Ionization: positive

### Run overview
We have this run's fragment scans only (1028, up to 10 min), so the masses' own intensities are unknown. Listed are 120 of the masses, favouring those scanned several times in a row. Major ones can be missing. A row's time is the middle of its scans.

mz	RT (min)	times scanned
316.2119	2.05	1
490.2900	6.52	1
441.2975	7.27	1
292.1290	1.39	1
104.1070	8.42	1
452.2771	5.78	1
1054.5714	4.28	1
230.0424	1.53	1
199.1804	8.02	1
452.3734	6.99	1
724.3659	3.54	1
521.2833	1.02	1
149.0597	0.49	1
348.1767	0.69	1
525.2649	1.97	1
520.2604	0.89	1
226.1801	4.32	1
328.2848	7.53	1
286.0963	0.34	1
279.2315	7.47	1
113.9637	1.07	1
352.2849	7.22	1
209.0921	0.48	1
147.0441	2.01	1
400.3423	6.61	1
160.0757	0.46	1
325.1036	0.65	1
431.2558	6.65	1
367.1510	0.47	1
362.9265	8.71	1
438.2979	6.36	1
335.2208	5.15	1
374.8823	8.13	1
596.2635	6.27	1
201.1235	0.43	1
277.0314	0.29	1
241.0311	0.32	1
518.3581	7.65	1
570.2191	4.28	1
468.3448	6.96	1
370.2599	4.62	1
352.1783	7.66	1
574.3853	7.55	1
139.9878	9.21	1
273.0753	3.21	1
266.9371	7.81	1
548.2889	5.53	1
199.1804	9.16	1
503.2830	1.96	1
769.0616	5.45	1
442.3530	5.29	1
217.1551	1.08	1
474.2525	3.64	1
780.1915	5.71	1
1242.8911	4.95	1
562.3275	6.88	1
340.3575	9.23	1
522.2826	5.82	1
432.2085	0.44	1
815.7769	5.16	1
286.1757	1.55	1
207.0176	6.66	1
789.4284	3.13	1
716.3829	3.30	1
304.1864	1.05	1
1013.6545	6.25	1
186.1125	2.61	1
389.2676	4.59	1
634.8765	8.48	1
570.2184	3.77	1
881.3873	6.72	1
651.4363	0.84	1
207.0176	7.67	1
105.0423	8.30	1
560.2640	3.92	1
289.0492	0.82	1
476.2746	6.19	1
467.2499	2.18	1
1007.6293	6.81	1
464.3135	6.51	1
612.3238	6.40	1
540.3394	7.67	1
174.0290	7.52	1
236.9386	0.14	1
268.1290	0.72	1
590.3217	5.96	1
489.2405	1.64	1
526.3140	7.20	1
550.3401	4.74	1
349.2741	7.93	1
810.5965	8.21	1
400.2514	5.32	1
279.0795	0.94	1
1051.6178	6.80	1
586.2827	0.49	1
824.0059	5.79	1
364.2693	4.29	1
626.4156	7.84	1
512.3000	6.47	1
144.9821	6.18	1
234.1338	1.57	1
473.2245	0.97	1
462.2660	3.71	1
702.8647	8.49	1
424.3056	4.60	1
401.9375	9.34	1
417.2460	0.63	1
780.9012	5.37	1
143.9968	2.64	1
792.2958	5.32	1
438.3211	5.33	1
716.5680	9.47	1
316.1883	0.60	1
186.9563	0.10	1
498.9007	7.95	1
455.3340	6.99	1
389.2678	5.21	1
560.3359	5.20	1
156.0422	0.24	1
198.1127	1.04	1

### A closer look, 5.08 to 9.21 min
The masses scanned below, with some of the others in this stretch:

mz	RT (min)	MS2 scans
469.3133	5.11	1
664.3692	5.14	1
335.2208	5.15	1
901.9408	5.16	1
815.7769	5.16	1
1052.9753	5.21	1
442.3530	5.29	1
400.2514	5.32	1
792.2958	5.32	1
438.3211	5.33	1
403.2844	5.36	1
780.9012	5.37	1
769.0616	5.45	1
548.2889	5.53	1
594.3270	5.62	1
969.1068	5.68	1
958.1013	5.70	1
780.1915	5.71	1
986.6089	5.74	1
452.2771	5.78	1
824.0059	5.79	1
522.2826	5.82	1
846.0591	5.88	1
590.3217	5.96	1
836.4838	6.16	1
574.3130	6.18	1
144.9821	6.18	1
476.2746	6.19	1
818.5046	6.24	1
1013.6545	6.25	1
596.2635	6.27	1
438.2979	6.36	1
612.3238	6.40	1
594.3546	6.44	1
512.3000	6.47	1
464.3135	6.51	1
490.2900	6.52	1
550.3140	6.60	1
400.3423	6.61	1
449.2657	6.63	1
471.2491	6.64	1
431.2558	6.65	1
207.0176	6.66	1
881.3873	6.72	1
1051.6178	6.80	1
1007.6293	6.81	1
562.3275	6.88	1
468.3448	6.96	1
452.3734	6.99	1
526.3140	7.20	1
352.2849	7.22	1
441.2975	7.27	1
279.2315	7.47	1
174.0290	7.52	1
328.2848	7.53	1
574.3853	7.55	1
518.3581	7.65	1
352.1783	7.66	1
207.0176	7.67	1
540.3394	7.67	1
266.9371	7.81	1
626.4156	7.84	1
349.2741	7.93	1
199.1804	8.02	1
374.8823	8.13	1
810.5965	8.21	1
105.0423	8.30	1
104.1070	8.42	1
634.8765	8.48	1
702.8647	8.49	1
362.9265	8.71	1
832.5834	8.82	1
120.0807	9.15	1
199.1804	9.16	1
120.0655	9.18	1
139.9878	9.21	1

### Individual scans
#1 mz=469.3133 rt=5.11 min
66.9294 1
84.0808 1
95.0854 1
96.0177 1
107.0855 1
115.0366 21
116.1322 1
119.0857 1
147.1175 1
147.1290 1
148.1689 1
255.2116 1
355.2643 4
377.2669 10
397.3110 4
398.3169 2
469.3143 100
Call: By mass alone: 119.0857 C9H11+, 95.0854 C7H11+.

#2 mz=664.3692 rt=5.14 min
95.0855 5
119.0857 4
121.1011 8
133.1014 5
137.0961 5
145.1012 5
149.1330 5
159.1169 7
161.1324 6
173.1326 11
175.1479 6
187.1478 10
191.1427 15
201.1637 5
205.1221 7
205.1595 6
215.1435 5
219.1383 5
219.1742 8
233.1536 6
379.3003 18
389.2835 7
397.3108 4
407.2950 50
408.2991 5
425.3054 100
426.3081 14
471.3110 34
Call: C35H54NO11+; most likely C35H50O11 as [M+NH4]+. No structure assigned.
Annotated peaks:
95.0855 = C7H11+
119.0857 = C9H11+
121.1011 = C9H13+
133.1014 = C10H13+
137.0961 = C9H13O+
145.1012 = C11H13+
149.1330 = C11H17+
159.1169 = C12H15+
161.1324 = C12H17+
173.1326 = C13H17+
175.1479 = C13H19+
187.1478 = C14H19+
191.1427 = C13H19O+
201.1637 = C15H21+
205.1221 = C13H17O2+
205.1595 = C14H21O+
215.1435 = C15H19O+
219.1383 = C14H19O2+
219.1742 = C15H23O+
233.1536 = C15H21O2+
379.3003 = C27H39O+
389.2835 = C28H37O+
397.3108 = C27H41O2+
407.2950 = C28H39O2+
425.3054 = C28H41O3+
471.3110 = C29H43O5+

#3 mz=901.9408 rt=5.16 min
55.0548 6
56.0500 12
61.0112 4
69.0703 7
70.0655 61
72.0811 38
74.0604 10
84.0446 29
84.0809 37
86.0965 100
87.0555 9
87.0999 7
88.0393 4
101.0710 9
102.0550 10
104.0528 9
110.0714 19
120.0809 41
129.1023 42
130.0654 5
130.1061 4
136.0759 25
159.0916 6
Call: By mass alone: 159.0916 C10H11N2+, 136.0759 C8H10NO+, 130.0654 C9H8N+, 129.1023 C6H13N2O+, 120.0809 C8H10N+, 110.0714 C5H8N3+, 102.0550 C4H8NO2+, 101.0710 C4H9N2O+, 87.0555 C3H7N2O+, 86.0965 C5H12N+, 84.0809 C5H10N+, 84.0446 C4H6NO+, 74.0604 C3H8NO+, 72.0811 C4H10N+, 70.0655 C4H8N+, 69.0703 C5H9+, 56.0500 C3H6N+, 55.0548 C4H7+.

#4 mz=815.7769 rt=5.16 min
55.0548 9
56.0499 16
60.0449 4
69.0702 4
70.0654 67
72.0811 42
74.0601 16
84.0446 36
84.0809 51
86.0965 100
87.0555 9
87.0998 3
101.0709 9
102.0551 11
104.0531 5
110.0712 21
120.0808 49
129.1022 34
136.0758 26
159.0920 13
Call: By mass alone: 159.0920 C10H11N2+, 136.0758 C8H10NO+, 129.1022 C6H13N2O+, 120.0808 C8H10N+, 110.0712 C5H8N3+, 102.0551 C4H8NO2+, 101.0709 C4H9N2O+, 87.0555 C3H7N2O+, 86.0965 C5H12N+, 84.0809 C5H10N+, 84.0446 C4H6NO+, 74.0601 C3H8NO+, 72.0811 C4H10N+, 70.0654 C4H8N+, 56.0499 C3H6N+, 55.0548 C4H7+.

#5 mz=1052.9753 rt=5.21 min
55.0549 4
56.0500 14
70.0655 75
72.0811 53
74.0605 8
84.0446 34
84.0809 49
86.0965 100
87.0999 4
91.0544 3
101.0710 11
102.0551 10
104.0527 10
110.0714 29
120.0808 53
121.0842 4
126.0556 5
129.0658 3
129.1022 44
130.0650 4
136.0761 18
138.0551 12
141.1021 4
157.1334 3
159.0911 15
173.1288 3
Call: By mass alone: 159.0911 C10H11N2+, 138.0551 C7H8NO2+, 136.0761 C8H10NO+, 129.1022 C6H13N2O+, 120.0808 C8H10N+, 110.0714 C5H8N3+, 102.0551 C4H8NO2+, 101.0710 C4H9N2O+, 86.0965 C5H12N+, 84.0809 C5H10N+, 84.0446 C4H6NO+, 74.0605 C3H8NO+, 72.0811 C4H10N+, 70.0655 C4H8N+, 56.0500 C3H6N+.

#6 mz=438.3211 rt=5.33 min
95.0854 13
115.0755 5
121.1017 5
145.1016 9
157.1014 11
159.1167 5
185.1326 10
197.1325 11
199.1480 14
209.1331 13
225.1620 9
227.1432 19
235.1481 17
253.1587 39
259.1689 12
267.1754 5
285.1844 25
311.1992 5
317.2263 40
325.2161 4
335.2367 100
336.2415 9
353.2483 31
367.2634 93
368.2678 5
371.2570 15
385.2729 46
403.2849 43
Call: Tentatively COC(=O)CCC(C)C1CCC2C3C(=O)CC4CC(O)CCC4(C)C3CC(O)C12C (C25H40O5, [M+NH4]+).
Chance of each structure for C25H40O5 [M+NH4]+:
65% COC(=O)CCC(C)C1CCC2C3C(=O)CC4CC(O)CCC4(C)C3CC(O)C12C
35% not listed
Annotated peaks:
95.0854 = C7H11+
115.0755 = C6H11O2+
121.1017 = C9H13+
145.1016 = C11H13+
157.1014 = C12H13+
159.1167 = C12H15+
185.1326 = C14H17+
197.1325 = C15H17+
199.1480 = C15H19+
209.1331 = C16H17+
227.1432 = C16H19O+
235.1481 = C18H19+
325.2161 = C22H29O2+
335.2367 = C24H31O+
353.2483 = C24H33O2+
367.2634 = C25H35O2+
371.2570 = C24H35O3+
385.2729 = C25H37O3+ loss of 2 H2O + NH3
403.2849 = C25H39O4+ loss of H2O + NH3

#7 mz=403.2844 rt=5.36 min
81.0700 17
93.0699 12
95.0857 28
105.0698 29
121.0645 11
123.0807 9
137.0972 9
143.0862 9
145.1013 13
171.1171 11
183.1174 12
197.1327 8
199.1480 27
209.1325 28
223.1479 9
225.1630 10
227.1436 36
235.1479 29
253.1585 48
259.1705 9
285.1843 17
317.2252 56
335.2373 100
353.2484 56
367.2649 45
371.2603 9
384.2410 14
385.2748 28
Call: Elutes with scan 6, and the two masses fit one molecule, C25H40O5, as [M+NH4]+ there and [M+H-H2O]+ here. That would make the ion C25H39O4+.
Annotated peaks:
81.0700 = C6H9+
93.0699 = C7H9+
95.0857 = C7H11+
105.0698 = C8H9+
121.0645 = C8H9O+
123.0807 = C8H11O+
143.0862 = C11H11+
145.1013 = C11H13+
171.1171 = C13H15+
183.1174 = C14H15+
197.1327 = C15H17+
199.1480 = C15H19+
209.1325 = C16H17+
225.1630 = C17H21+
227.1436 = C16H19O+
259.1705 = C17H23O2+
285.1843 = C19H25O2+
317.2252 = C24H29+
335.2373 = C24H31O+
353.2484 = C24H33O2+
367.2649 = C25H35O2+ loss of 2 H2O
385.2748 = C25H37O3+ loss of H2O

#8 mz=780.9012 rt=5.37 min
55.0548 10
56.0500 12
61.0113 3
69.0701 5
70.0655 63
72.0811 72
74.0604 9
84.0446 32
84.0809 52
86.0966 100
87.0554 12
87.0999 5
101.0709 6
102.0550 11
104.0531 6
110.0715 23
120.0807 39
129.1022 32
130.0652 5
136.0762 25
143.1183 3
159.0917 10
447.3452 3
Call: By mass alone: 159.0917 C10H11N2+, 136.0762 C8H10NO+, 129.1022 C6H13N2O+, 120.0807 C8H10N+, 110.0715 C5H8N3+, 102.0550 C4H8NO2+, 101.0709 C4H9N2O+, 87.0554 C3H7N2O+, 86.0966 C5H12N+, 84.0809 C5H10N+, 84.0446 C4H6NO+, 74.0604 C3H8NO+, 72.0811 C4H10N+, 70.0655 C4H8N+, 56.0500 C3H6N+, 55.0548 C4H7+.

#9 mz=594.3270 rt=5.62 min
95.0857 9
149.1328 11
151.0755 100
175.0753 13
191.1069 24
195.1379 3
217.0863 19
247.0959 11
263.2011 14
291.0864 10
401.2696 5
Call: C31H48NO10+; most likely C31H44O10 as [M+NH4]+. No structure assigned.
Annotated peaks:
95.0857 = C7H11+
149.1328 = C11H17+
151.0755 = C9H11O2+
175.0753 = C11H11O2+
191.1069 = C12H15O2+
217.0863 = C13H13O3+
247.0959 = C14H15O4+
263.2011 = C17H27O2+
291.0864 = C15H15O6+
401.2696 = C25H37O4+

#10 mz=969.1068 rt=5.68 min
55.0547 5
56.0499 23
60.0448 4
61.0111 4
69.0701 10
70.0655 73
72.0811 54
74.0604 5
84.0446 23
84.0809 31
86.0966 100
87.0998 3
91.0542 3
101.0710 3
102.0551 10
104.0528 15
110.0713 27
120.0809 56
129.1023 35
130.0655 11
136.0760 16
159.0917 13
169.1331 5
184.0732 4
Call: By mass alone: 159.0917 C10H11N2+, 136.0760 C8H10NO+, 130.0655 C9H8N+, 129.1023 C6H13N2O+, 120.0809 C8H10N+, 110.0713 C5H8N3+, 102.0551 C4H8NO2+, 86.0966 C5H12N+, 84.0809 C5H10N+, 84.0446 C4H6NO+, 74.0604 C3H8NO+, 72.0811 C4H10N+, 70.0655 C4H8N+, 69.0701 C5H9+, 56.0499 C3H6N+, 55.0547 C4H7+.

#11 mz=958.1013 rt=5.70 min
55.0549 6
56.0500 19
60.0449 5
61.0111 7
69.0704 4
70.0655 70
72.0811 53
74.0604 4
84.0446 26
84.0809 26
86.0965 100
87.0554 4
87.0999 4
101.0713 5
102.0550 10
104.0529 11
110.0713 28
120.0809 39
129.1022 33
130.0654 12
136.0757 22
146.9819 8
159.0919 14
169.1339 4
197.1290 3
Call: By mass alone: 159.0919 C10H11N2+, 136.0757 C8H10NO+, 130.0654 C9H8N+, 129.1022 C6H13N2O+, 120.0809 C8H10N+, 110.0713 C5H8N3+, 102.0550 C4H8NO2+, 86.0965 C5H12N+, 84.0809 C5H10N+, 84.0446 C4H6NO+, 72.0811 C4H10N+, 70.0655 C4H8N+, 56.0500 C3H6N+, 55.0549 C4H7+.

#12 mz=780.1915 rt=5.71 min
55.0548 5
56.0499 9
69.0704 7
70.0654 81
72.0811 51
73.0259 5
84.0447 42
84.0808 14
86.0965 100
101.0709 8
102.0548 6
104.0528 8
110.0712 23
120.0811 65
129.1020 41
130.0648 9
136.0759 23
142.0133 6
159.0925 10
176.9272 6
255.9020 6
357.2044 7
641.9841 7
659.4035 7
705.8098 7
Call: By mass alone: 159.0925 C10H11N2+, 142.0133 C5H4NO4+, 136.0759 C8H10NO+, 130.0648 C9H8N+, 120.0811 C8H10N+, 110.0712 C5H8N3+, 102.0548 C4H8NO2+, 101.0709 C4H9N2O+, 86.0965 C5H12N+, 84.0808 C5H10N+, 84.0447 C4H6NO+, 72.0811 C4H10N+, 70.0654 C4H8N+, 69.0704 C5H9+, 56.0499 C3H6N+, 55.0548 C4H7+.

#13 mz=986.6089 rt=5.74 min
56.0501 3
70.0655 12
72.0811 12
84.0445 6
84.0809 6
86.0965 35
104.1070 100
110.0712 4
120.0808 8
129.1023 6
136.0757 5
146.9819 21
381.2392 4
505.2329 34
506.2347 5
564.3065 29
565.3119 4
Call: By mass alone: 129.1023 C6H13N2O+, 120.0808 C8H10N+, 104.1070 C5H14NO+, 86.0965 C5H12N+, 84.0809 C5H10N+, 84.0445 C4H6NO+, 72.0811 C4H10N+, 70.0655 C4H8N+.

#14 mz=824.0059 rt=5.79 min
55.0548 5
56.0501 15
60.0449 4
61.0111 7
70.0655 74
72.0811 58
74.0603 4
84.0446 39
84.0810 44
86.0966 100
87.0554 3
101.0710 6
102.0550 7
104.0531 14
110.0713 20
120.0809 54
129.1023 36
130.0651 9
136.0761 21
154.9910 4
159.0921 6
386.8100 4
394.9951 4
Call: By mass alone: 159.0921 C10H11N2+, 136.0761 C8H10NO+, 130.0651 C9H8N+, 129.1023 C6H13N2O+, 120.0809 C8H10N+, 110.0713 C5H8N3+, 102.0550 C4H8NO2+, 101.0710 C4H9N2O+, 86.0966 C5H12N+, 84.0810 C5H10N+, 84.0446 C4H6NO+, 72.0811 C4H10N+, 70.0655 C4H8N+, 56.0501 C3H6N+, 55.0548 C4H7+.

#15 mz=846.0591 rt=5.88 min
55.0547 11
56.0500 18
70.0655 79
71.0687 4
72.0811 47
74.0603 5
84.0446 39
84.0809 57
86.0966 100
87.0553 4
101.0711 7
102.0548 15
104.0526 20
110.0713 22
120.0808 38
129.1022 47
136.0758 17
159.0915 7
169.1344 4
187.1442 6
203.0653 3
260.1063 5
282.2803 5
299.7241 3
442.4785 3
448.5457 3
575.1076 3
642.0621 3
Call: By mass alone: 159.0915 C10H11N2+, 136.0758 C8H10NO+, 129.1022 C6H13N2O+, 120.0808 C8H10N+, 110.0713 C5H8N3+, 102.0548 C4H8NO2+, 101.0711 C4H9N2O+, 86.0966 C5H12N+, 84.0809 C5H10N+, 84.0446 C4H6NO+, 74.0603 C3H8NO+, 72.0811 C4H10N+, 70.0655 C4H8N+, 56.0500 C3H6N+, 55.0547 C4H7+.

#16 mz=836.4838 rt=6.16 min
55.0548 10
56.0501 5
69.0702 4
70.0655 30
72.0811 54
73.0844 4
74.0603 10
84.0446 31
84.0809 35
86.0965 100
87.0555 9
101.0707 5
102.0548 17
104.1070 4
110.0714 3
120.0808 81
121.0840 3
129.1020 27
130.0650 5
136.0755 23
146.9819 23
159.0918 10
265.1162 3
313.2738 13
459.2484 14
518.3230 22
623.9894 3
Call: By mass alone: 159.0918 C10H11N2+, 120.0808 C8H10N+, 102.0548 C4H8NO2+, 87.0555 C3H7N2O+, 86.0965 C5H12N+, 84.0809 C5H10N+, 84.0446 C4H6NO+, 74.0603 C3H8NO+, 72.0811 C4H10N+, 70.0655 C4H8N+, 55.0548 C4H7+.

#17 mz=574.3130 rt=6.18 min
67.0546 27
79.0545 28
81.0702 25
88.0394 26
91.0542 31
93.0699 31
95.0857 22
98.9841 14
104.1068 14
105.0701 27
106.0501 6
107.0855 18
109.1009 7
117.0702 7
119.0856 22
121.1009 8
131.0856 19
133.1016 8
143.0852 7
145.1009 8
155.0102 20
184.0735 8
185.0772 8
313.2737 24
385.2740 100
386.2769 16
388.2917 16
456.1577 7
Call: Ion formula C28H49NO9P+; adduct and structure open.
Annotated peaks:
67.0546 = C5H7+
79.0545 = C6H7+
81.0702 = C6H9+
91.0542 = C7H7+
93.0699 = C7H9+
95.0857 = C7H11+
98.9841 = H4O4P+
105.0701 = C8H9+
107.0855 = C8H11+
109.1009 = C8H13+
117.0702 = C9H9+
119.0856 = C9H11+
121.1009 = C9H13+
131.0856 = C10H11+
133.1016 = C10H13+
143.0852 = C11H11+
145.1009 = C11H13+
155.0102 = C3H8O5P+
184.0735 = C5H15NO4P+
313.2737 = C19H37O3+
385.2740 = C25H37O3+

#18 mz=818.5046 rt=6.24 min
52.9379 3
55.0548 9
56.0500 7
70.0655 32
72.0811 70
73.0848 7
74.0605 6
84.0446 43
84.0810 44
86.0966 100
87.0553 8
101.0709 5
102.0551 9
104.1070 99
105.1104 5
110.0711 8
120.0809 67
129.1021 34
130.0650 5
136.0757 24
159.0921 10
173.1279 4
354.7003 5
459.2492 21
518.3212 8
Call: By mass alone: 159.0921 C10H11N2+, 136.0757 C8H10NO+, 129.1021 C6H13N2O+, 120.0809 C8H10N+, 110.0711 C5H8N3+, 104.1070 C5H14NO+, 102.0551 C4H8NO2+, 101.0709 C4H9N2O+, 87.0553 C3H7N2O+, 86.0966 C5H12N+, 84.0810 C5H10N+, 84.0446 C4H6NO+, 74.0605 C3H8NO+, 72.0811 C4H10N+, 70.0655 C4H8N+, 56.0500 C3H6N+, 55.0548 C4H7+.

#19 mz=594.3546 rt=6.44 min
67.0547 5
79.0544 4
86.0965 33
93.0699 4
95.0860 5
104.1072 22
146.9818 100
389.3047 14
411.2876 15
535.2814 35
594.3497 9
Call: [M+Na]+ of LPC 22:4, C30H54NO7P.
Annotated peaks:
67.0547 = C5H7+
86.0965 = C5H12N+
93.0699 = C7H9+
95.0860 = C7H11+
104.1072 = C5H14NO+
146.9818 = C2H5NaO4P+
389.3047 = C25H41O3+
535.2814 = C27H45NaO7P+ loss of C3H9N
594.3497 = C30H54NNaO7P+ (precursor)

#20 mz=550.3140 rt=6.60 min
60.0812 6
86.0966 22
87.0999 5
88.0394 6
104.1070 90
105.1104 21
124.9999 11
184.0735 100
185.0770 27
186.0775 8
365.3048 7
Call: Ion formula C26H49NO9P+; adduct and structure open.
Annotated peaks:
60.0812 = C3H10N+
86.0966 = C5H12N+
88.0394 = C3H6NO2+
104.1070 = C5H14NO+
124.9999 = C2H6O4P+
184.0735 = C5H15NO4P+
365.3048 = C23H41O3+

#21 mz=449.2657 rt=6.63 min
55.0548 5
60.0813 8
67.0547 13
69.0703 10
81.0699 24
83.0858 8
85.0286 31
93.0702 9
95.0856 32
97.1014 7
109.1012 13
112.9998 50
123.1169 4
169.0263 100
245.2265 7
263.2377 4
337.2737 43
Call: C22H42O7P+; most likely C22H41O7P as [M+H]+. No structure assigned. Class: Glycerophospholipids.
Chance of each structure for C22H41O7P [M+H]+:
44% CCCCCC=CCC=CCCCCCCCC(=O)OCC(O)COP(=O)(O)OC
5% CCCCCC=CCC=CCCCCCCCC(=O)OC(CO)COP(=O)(O)OC (in silico)
51% not listed
Annotated peaks:
55.0548 = C4H7+
67.0547 = C5H7+
69.0703 = C5H9+
81.0699 = C6H9+
83.0858 = C6H11+
85.0286 = C4H5O2+
93.0702 = C7H9+
95.0856 = C7H11+
97.1014 = C7H13+
109.1012 = C8H13+
112.9998 = CH6O4P+
169.0263 = C4H10O5P+
245.2265 = C18H29+
337.2737 = C21H37O3+

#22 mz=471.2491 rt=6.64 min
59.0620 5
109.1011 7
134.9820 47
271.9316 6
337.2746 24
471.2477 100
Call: Comes out with scan 21, and together they fit one molecule, C22H41O7P, as [M+H]+ there and [M+Na]+ here. Tentatively CCCCCC=CCC=CCCCCCCCC(=O)OCC(O)COP(=O)(O)OC or a related isomer (C22H41O7P, [M+Na]+). Class: Glycerophospholipids. This scan alone may not settle the call.
Chance of each structure for C22H41O7P [M+Na]+:
33% CCCCCC=CCC=CCCCCCCCC(=O)OCC(O)COP(=O)(O)OC
3% CCCCCC=CCC=CCCCCCCCC(=O)OC(CO)COP(=O)(O)OC (in silico)
64% not listed
Annotated peaks:
109.1011 = C8H13+
134.9820 = CH5NaO4P+
337.2746 = C21H37O3+
471.2477 = C22H41NaO7P+ (precursor)

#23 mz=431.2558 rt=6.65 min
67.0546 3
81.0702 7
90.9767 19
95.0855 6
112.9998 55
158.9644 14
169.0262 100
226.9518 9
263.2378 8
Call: Ion formula C22H40O6P+; adduct and structure open. This ion alone may not settle the call.
Annotated peaks:
81.0702 = C6H9+
95.0855 = C7H11+
112.9998 = CH6O4P+
169.0262 = C4H10O5P+
263.2378 = C18H31O+

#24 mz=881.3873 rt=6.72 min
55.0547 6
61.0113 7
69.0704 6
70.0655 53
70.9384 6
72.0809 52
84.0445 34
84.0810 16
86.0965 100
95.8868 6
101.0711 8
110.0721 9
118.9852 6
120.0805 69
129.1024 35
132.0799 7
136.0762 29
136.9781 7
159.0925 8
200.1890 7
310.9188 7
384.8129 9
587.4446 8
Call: By mass alone: 136.0762 C8H10NO+, 129.1024 C6H13N2O+, 120.0805 C8H10N+, 101.0711 C4H9N2O+, 86.0965 C5H12N+, 84.0810 C5H10N+, 84.0445 C4H6NO+, 72.0809 C4H10N+, 70.0655 C4H8N+, 69.0704 C5H9+, 55.0547 C4H7+.

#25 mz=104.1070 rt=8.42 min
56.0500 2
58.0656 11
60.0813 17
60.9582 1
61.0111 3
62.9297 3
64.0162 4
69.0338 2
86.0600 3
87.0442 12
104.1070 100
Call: Ion formula C5H14NO+; adduct and structure open. Possibly formed in the source.
Annotated peaks:
56.0500 = C3H6N+
58.0656 = C3H8N+ loss of C2H6O
60.0813 = C3H10N+ loss of C2H4O
104.1070 = C5H14NO+ (precursor)

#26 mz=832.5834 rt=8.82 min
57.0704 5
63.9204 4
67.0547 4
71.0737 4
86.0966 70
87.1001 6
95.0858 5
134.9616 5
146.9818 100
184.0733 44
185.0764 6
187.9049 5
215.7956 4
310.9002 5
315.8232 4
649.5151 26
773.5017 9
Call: C46H84NNaO8P+; most likely C46H84NO8P as [M+Na]+. No structure assigned.
Annotated peaks:
57.0704 = C4H9+
86.0966 = C5H12N+
95.0858 = C7H11+
146.9818 = C2H5NaO4P+

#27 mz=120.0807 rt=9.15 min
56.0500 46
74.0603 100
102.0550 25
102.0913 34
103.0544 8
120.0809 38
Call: Ion formula C8H10N+; adduct and structure open. Possibly formed in the source. Much of the strong signal is not assigned to this ion.

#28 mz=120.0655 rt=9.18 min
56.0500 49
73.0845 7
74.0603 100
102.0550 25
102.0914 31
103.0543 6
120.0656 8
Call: C4H10NO3+; most likely C4H9NO3 as [M+H]+. No structure assigned.
Annotated peaks:
56.0500 = C3H6N+ loss of CH2O2 + H2O
74.0603 = C3H8NO+ loss of CH2O2
102.0550 = C4H8NO2+ loss of H2O
120.0656 = C4H10NO3+ (precursor)

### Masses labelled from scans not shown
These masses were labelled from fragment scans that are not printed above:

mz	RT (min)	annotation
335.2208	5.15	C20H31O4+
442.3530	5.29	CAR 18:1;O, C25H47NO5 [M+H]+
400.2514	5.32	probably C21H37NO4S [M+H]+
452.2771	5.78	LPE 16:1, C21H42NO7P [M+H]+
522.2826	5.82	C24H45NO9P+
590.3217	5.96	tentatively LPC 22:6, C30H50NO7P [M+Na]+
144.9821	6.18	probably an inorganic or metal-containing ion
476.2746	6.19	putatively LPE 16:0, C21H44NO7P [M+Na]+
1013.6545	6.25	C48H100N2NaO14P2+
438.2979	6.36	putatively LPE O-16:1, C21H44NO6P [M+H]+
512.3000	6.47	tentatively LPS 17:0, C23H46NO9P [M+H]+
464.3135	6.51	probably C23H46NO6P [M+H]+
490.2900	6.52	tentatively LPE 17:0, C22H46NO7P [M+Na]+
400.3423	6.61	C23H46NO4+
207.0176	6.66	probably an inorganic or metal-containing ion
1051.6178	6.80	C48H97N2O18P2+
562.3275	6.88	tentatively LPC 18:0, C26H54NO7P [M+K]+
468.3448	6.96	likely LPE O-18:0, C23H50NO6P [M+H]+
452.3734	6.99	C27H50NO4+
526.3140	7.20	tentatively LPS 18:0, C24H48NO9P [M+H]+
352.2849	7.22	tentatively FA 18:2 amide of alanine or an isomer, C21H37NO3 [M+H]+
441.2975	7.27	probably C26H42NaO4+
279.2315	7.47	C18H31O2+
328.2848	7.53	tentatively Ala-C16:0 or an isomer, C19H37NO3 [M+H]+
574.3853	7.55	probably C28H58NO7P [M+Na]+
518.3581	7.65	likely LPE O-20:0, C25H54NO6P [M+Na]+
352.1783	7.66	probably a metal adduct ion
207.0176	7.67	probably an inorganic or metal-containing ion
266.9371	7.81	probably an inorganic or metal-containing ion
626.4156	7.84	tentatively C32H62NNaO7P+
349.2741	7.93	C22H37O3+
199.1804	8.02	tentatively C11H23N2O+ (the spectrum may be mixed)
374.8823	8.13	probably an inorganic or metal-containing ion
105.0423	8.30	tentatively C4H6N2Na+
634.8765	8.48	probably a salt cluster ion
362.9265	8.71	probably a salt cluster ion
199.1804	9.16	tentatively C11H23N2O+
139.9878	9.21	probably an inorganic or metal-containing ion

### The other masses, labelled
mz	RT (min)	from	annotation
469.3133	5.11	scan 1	no label
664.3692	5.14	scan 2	probably C35H50O11 [M+NH4]+
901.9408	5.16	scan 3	no label
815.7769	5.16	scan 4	no label
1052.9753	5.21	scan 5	no label
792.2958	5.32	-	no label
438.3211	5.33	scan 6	tentatively COC(=O)CCC(C)C1CCC2C3C(=O)CC4CC(O)CCC4(C)C3CC(O)C12C, C25H40O5 [M+NH4]+
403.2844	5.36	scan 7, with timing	probably [M+H-H2O]+ of the molecule that gives 438.3211 (C25H40O5)
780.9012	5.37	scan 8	no label
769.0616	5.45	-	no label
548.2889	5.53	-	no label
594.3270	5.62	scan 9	probably C31H44O10 [M+NH4]+
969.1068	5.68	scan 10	no label
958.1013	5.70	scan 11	no label
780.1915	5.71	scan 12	no label
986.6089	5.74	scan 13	no label
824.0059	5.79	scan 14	no label
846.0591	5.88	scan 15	no label
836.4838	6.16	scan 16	no label
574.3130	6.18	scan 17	C28H49NO9P+
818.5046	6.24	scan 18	no label
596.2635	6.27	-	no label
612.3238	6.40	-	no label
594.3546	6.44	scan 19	LPC 22:4, C30H54NO7P [M+Na]+
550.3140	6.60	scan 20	C26H49NO9P+
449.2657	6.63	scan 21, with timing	probably [M+H]+ of the molecule that gives 471.2491 (tentatively CCCCCC=CCC=CCCCCCCCC(=O)OCC(O)COP(=O)(O)OC or an isomer)
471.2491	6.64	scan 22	tentatively CCCCCC=CCC=CCCCCCCCC(=O)OCC(O)COP(=O)(O)OC or an isomer, C22H41O7P [M+Na]+
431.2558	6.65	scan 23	probably C22H40O6P+
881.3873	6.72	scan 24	no label
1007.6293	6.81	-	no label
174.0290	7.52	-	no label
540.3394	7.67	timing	probably [M+2Na-H]+ of the molecule that gives 518.3581 (likely LPE O-20:0)
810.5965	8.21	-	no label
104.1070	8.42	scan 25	C5H14NO+
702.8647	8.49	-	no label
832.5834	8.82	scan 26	probably C46H84NO8P [M+Na]+
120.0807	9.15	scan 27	probably C8H10N+ (the spectrum may be mixed)
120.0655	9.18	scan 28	probably C4H9NO3 [M+H]+

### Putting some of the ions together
- At 5.33 min, 2 masses probably come from one molecule, tentatively COC(=O)CCC(C)C1CCC2C3C(=O)CC4CC(O)CCC4(C)C3CC(O)C12C (C25H40O5): 438.3211 [M+NH4]+ and 403.2844 [M+H-H2O]+.
- At 6.64 min, 2 masses probably come from one molecule, tentatively CCCCCC=CCC=CCCCCCCCC(=O)OCC(O)COP(=O)(O)OC or an isomer (C22H41O7P): 471.2491 [M+Na]+ and 449.2657 [M+H]+.
- At 7.65 min, 2 masses probably come from one molecule, likely LPE O-20:0 (C25H54NO6P): 518.3581 [M+Na]+ and 540.3394 [M+2Na-H]+.